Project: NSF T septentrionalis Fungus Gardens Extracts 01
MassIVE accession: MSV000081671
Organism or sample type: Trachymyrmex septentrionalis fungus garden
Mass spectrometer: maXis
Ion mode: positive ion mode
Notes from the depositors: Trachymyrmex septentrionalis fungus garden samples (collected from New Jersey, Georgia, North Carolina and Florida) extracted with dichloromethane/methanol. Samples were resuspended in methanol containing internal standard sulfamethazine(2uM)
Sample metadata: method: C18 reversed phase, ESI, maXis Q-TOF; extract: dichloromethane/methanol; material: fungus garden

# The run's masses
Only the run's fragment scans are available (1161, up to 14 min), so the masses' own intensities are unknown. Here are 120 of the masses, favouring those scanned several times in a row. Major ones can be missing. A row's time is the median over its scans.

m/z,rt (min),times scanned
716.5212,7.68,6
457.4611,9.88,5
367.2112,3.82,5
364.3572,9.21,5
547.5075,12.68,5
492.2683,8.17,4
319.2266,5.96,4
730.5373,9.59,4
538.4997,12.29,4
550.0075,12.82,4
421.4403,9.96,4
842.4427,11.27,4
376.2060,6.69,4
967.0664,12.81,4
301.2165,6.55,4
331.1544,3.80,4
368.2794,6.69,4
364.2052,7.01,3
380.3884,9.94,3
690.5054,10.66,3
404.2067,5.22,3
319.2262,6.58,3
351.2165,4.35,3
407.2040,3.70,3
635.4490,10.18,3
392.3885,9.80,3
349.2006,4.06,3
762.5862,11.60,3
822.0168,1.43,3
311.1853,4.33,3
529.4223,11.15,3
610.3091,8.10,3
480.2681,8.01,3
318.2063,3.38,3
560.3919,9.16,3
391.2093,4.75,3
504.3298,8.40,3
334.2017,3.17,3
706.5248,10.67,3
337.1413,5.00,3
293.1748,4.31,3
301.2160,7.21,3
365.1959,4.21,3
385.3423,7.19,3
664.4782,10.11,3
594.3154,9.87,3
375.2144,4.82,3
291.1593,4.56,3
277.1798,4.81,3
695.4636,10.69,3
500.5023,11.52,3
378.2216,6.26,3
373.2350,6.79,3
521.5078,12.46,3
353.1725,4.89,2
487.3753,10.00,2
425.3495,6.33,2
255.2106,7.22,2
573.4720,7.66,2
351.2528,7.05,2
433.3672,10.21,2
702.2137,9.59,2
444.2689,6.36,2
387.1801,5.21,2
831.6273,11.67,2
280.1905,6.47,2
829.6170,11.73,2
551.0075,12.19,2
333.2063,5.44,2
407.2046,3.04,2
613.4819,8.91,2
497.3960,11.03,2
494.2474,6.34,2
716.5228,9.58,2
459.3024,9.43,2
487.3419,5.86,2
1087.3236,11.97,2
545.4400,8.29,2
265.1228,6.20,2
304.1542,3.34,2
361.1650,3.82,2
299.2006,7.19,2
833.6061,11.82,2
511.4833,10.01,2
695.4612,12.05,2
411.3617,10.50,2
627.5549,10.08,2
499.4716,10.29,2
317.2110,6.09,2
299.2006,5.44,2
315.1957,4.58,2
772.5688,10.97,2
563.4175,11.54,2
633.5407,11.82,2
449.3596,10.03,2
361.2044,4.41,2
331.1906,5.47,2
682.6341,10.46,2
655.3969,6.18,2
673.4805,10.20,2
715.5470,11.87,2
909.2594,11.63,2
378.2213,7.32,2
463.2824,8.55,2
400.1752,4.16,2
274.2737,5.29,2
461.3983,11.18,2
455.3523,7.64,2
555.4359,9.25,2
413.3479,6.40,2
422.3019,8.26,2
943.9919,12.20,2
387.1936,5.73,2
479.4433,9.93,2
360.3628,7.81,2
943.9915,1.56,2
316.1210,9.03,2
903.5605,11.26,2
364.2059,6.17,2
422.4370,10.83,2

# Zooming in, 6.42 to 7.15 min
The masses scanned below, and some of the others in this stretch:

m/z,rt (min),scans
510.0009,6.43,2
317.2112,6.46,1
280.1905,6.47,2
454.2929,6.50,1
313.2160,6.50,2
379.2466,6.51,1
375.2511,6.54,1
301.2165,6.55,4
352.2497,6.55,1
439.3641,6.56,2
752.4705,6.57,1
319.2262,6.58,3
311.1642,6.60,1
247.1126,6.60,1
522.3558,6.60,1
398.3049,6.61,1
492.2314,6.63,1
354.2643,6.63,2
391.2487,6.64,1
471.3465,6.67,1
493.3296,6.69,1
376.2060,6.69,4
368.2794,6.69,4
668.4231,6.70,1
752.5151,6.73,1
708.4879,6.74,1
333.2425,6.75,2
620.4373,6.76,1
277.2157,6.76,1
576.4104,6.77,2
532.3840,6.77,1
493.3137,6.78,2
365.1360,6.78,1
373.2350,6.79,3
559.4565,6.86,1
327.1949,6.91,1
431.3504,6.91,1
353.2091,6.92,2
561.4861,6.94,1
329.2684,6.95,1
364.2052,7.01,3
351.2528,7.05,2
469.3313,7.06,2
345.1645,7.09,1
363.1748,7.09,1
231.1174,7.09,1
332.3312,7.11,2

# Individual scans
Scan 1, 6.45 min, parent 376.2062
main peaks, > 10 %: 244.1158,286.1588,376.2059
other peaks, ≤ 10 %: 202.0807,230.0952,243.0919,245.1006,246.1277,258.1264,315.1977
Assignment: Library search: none. Ranked ion formulas (unconfirmed): C18H35NO3PS+, score 0.13.

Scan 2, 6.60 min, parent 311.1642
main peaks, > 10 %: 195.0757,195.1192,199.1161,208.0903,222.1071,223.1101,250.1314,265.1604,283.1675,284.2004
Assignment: Ion formula probably C20H23O3+.

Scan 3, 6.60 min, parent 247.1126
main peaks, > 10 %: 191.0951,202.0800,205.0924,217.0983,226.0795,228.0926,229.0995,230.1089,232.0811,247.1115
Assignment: Ion formula probably C18H15O+. This scan alone may not settle the call.

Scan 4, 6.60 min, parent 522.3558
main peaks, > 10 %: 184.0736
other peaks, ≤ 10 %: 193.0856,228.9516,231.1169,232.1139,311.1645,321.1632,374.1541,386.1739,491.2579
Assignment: Ion formula probably C26H53NO7P+. Likely class: Glycerophospholipids.
Peak formulas, by exact mass: 184.0736 C5H15NO4P+; 193.0856 C11H13O3+; 231.1169 C18H15+

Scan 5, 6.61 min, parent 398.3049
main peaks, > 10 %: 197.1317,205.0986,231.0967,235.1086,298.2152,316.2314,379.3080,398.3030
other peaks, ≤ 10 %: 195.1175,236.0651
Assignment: Ion formula probably C26H40NO2+.

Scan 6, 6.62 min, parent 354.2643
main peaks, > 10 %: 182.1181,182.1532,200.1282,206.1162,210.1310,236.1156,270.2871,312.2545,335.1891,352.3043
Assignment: Composition C20H36NO4+; not identified further. Some main peaks are unassigned, so the spectrum may be mixed.

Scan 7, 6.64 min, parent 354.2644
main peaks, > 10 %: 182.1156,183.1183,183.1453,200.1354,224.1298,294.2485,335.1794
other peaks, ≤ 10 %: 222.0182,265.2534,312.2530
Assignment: Ion formula probably C20H36NO4+. Some main peaks are unassigned, so the spectrum may be mixed.

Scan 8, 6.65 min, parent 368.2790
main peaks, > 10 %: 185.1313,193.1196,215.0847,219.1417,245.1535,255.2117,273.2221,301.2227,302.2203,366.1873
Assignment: Composition C21H38NO4+; not identified further. Some main peaks are unassigned, so the spectrum may be mixed.

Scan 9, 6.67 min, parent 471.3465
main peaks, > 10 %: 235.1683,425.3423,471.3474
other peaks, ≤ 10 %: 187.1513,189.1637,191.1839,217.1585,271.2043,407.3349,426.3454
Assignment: Composition C30H47O4+; not identified further. Likely class: Prenol lipids. This scan alone may not settle the call.
Peak formulas, by exact mass: 189.1637 C14H21+; 217.1585 C15H21O+; 235.1683 C15H23O2+; 271.2043 C19H27O+; 425.3423 C29H45O2+; 471.3474 C30H47O4+ precursor
Possible structures (probability): euscaphic acid, CC1CCC2(C(=O)O)CCC3(C)C(=CCC4C5(C)CC(O)C(O)C(C)(C)C5CCC43C)C2C1(C)O as [M+H-H2O]+ 0.29; Dillenic acid B, CC1(C(=O)O)CCC2(C)CCC3(C)C(=CCC4C5(C)CC(=O)C(O)C(C)(C)C5CCC43C)C2C1 as [M+H]+ 0.11; something else 0.60

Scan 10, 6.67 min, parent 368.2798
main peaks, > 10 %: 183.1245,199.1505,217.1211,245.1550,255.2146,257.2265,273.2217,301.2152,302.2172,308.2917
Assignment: Ion formula probably C21H38NO4+. Some main peaks are unassigned, so the spectrum may be mixed.

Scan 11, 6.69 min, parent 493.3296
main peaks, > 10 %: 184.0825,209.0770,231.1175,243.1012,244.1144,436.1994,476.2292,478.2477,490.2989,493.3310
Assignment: Ion formula probably C30H46NaO4+. This scan alone may not settle the call. Some main peaks are unassigned, so the spectrum may be mixed.

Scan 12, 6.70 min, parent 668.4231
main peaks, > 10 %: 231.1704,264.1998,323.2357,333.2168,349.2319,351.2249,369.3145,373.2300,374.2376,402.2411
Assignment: Likely formula C33H57N5O9 ([M+H]+, ion C33H58N5O9+). This scan alone may not settle the call.
Peak formulas, by exact mass: 231.1704 C11H23N2O3+; 323.2357 C23H31O+; 333.2168 C19H29N2O3+; 369.3145 C26H41O+; 373.2300 C13H33N4O8+; 374.2376 C16H32N5O5+; 402.2411 C24H34O5+•
Possible structures for C33H57N5O9 [M+H]+ (probability): Stephensiolide F, CCCCCCC=CCCCC(=O)NC1C(=O)NC(CO)C(=O)NC(CO)C(=O)NC(C(C)C)C(=O)NC(C(C)CC)C(=O)OC1C 0.22; something else 0.78

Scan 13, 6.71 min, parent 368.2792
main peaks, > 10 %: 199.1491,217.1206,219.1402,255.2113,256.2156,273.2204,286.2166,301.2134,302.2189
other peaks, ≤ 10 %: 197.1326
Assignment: Likely formula C21H34O4 ([M+NH4]+, ion C21H38NO4+).
Peak formulas, by exact mass: 197.1326 C15H17+; 255.2113 C19H27+; 273.2204 C19H29O+; 286.2166 C19H28NO+

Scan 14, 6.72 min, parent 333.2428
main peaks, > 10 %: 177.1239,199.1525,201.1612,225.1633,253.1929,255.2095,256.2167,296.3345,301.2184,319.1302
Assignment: Ion formula probably C21H33O3+. Some main peaks are unassigned, so the spectrum may be mixed.

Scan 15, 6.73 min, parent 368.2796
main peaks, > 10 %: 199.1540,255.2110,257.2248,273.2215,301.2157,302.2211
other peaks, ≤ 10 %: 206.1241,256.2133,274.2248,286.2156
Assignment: Composition C21H38NO4+; not identified further.
Peak formulas, by exact mass: 255.2110 C19H27+; 273.2215 C19H29O+; 286.2156 C19H28NO+; 301.2157 C20H29O2+

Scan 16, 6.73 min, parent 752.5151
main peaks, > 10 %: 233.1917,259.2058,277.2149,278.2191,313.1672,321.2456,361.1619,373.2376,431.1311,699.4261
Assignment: Ion formula probably C38H74NO13+.

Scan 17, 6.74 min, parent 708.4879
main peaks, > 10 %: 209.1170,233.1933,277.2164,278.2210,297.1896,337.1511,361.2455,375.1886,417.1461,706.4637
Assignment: Ion formula probably C36H70NO12+.

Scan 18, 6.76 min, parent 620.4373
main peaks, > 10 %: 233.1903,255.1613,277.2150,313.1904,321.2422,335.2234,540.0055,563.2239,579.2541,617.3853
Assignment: Ion formula probably C32H62NO10+.

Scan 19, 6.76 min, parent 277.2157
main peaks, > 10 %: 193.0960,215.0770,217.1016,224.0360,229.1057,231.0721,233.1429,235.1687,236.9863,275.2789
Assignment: Likely formula C18H28O2 ([M+H]+, ion C18H29O2+). Some main peaks are unassigned, so the spectrum may be mixed.

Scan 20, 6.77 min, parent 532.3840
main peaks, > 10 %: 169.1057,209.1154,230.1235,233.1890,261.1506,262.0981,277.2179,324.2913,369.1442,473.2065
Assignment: Ion formula probably C28H54NO8+.

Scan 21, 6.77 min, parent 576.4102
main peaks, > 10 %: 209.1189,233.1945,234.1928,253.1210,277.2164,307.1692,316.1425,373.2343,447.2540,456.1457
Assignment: Ion formula probably C30H58NO9+. Some main peaks are unassigned, so the spectrum may be mixed.

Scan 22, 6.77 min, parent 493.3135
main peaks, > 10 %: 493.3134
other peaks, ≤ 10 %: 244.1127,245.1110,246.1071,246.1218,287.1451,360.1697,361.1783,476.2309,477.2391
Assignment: Ion formula probably C26H46NaO7+. This ion alone may not settle the call.

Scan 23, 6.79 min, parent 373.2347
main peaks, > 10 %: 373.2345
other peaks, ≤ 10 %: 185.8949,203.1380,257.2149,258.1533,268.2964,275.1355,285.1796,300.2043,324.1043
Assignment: Ion formula probably C21H34NaO4+.

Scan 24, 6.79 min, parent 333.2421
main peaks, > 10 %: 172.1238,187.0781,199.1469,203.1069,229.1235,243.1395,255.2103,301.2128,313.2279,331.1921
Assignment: Composition C21H33O3+; not identified further. Some main peaks are unassigned, so the spectrum may be mixed.

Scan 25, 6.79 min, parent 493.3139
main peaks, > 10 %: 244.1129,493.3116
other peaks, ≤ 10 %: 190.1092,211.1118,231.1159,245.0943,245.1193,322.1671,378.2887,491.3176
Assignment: Ion formula probably C26H46NaO7+. This ion alone may not settle the call.

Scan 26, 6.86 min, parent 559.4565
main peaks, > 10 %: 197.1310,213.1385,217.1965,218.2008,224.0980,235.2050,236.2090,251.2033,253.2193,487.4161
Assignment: Ion formula probably C32H63O7+. Some main peaks are unassigned, so the spectrum may be mixed.

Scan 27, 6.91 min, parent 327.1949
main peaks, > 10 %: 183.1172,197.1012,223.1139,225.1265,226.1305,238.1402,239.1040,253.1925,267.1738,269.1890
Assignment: Composition C21H27O3+; not identified further. Some main peaks are unassigned, so the spectrum may be mixed.

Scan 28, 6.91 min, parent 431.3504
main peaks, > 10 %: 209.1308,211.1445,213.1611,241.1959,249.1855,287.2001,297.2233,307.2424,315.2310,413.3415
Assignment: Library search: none. Ranked ion formulas (unconfirmed): C28H47O3+, score 0.92. If C28H47O3+: peaks explained: 413.3415 C28H45O2+, 315.2310 C21H31O2+, 287.2001 C19H27O2+, 249.1855 C16H25O2+, 241.1959 C18H25+.

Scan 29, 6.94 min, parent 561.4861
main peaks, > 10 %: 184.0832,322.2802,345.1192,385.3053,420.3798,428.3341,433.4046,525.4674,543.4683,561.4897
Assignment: Ion formula probably C36H65O4+. Some main peaks are unassigned, so the spectrum may be mixed.

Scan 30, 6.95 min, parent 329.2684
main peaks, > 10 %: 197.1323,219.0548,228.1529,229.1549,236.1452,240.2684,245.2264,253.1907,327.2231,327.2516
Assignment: Ion formula probably C19H37O4+. This scan alone may not settle the call. Some main peaks are unassigned, so the spectrum may be mixed.

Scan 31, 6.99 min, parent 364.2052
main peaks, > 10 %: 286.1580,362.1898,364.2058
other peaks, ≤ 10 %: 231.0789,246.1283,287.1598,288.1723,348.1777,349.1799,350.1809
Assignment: Ion formula probably C27H26N+.

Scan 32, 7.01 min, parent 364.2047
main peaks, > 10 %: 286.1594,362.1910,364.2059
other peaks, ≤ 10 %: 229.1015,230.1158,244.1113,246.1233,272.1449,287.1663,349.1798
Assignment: Ion formula probably C27H26N+. This scan alone may not settle the call.

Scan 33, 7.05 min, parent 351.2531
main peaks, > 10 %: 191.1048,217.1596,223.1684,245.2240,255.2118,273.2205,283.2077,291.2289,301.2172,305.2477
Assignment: Composition C21H35O4+; not identified further.
Peak formulas, by exact mass: 217.1596 C15H21O+; 223.1684 C14H23O2+; 273.2205 C19H29O+; 301.2172 C20H29O2+; 305.2477 C20H33O2+

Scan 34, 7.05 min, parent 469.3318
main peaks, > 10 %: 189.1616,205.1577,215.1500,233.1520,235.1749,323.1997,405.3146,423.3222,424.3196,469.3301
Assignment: Ion formula probably C30H45O4+.

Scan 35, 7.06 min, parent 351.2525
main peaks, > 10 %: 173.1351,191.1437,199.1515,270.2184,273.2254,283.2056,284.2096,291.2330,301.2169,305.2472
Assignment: Composition C21H35O4+; not identified further. Some main peaks are unassigned, so the spectrum may be mixed.

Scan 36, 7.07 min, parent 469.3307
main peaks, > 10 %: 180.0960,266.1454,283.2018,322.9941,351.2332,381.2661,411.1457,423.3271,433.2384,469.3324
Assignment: Composition C30H45O4+; not identified further. Some main peaks are unassigned, so the spectrum may be mixed.

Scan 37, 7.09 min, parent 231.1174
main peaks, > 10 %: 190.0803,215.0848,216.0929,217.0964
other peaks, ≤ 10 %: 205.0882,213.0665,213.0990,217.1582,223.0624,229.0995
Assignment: Ion formula probably C18H15+. This spectrum alone may not be enough to confirm it.
Peak formulas, by exact mass: 215.0848 C17H11+; 216.0929 C17H12+•

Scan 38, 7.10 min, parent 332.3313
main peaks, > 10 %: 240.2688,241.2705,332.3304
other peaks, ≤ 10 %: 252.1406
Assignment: [M]+ of C23H42N; a weak lead is Benzyl-dimethyl-tetradecylammonium, CCCCCCCCCCCCCC[N+](C)(C)Cc1ccccc1 or something close to it. Likely class: Benzene and substituted derivatives. This scan alone may not settle the call.
Peak formulas, by exact mass: 240.2688 C16H34N+; 332.3304 C23H42N+ precursor

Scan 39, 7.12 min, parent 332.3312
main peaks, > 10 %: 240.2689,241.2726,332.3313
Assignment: [M]+ of C23H42N; a weak lead is Benzyl-dimethyl-tetradecylammonium, CCCCCCCCCCCCCC[N+](C)(C)Cc1ccccc1 or something close to it. Likely class: Benzene and substituted derivatives.
Peak formulas, by exact mass: 240.2689 C16H34N+; 332.3313 C23H42N+ precursor
Possible structures for C23H42N [M]+ (probability): Benzyl-dimethyl-tetradecylammonium, CCCCCCCCCCCCCC[N+](C)(C)Cc1ccccc1 0.49; something else 0.51

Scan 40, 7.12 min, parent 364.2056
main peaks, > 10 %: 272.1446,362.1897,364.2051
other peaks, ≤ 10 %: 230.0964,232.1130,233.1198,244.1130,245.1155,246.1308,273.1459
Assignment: Ion formula probably C27H26N+. This scan alone may not settle the call.

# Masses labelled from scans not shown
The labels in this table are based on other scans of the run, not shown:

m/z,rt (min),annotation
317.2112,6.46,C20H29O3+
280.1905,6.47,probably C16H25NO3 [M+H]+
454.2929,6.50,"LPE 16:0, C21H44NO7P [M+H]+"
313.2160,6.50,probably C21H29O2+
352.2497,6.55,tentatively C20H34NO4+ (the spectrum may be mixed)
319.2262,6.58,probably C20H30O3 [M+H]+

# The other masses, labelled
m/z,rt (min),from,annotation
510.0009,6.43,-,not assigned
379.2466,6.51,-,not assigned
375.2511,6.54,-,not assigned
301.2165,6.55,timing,probably [M+H-H2O]+ of the molecule that gives 319.2262 (C20H30O3)
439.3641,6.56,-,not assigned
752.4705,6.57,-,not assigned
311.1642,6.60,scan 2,tentatively C20H23O3+
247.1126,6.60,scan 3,tentatively C18H15O+
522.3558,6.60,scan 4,tentatively C26H53NO7P+
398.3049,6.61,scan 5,tentatively C26H40NO2+
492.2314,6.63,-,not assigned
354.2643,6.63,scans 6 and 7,probably C20H36NO4+ (the spectrum may be mixed)
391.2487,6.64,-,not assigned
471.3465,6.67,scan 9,probably C30H47O4+
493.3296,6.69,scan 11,tentatively C30H46NaO4+ (the spectrum may be mixed)
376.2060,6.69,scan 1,not assigned
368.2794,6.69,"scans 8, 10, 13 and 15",probably C21H34O4 [M+NH4]+
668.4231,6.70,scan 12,probably C33H57N5O9 [M+H]+
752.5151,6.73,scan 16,tentatively C38H74NO13+
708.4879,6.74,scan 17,tentatively C36H70NO12+
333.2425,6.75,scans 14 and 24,tentatively C21H33O3+ (the spectrum may be mixed)
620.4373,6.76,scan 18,tentatively C32H62NO10+
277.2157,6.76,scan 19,probably C18H28O2 [M+H]+ (the spectrum may be mixed)
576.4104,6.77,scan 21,tentatively C30H58NO9+ (the spectrum may be mixed)
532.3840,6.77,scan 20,tentatively C28H54NO8+
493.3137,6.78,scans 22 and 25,tentatively C26H46NaO7+
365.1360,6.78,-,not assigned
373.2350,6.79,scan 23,tentatively C21H34NaO4+
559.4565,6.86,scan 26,tentatively C32H63O7+ (the spectrum may be mixed)
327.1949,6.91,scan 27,probably C21H27O3+ (the spectrum may be mixed)
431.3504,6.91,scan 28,not assigned
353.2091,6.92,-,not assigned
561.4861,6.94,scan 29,tentatively C36H65O4+ (the spectrum may be mixed)
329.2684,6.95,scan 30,tentatively C19H37O4+ (the spectrum may be mixed)
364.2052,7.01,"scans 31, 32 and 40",tentatively C27H26N+
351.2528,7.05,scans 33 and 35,C21H35O4+
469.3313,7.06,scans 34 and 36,tentatively C30H45O4+
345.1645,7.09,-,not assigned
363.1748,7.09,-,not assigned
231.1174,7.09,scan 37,tentatively C18H15+
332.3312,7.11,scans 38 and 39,"tentatively Benzyl-dimethyl-tetradecylammonium or an isomer, C23H42N [M]+, usually a lab contaminant"

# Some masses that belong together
- At 6.58 min, 2 masses probably come from one molecule, C20H30O3: 319.2262 [M+H]+ and 301.2165 [M+H-H2O]+.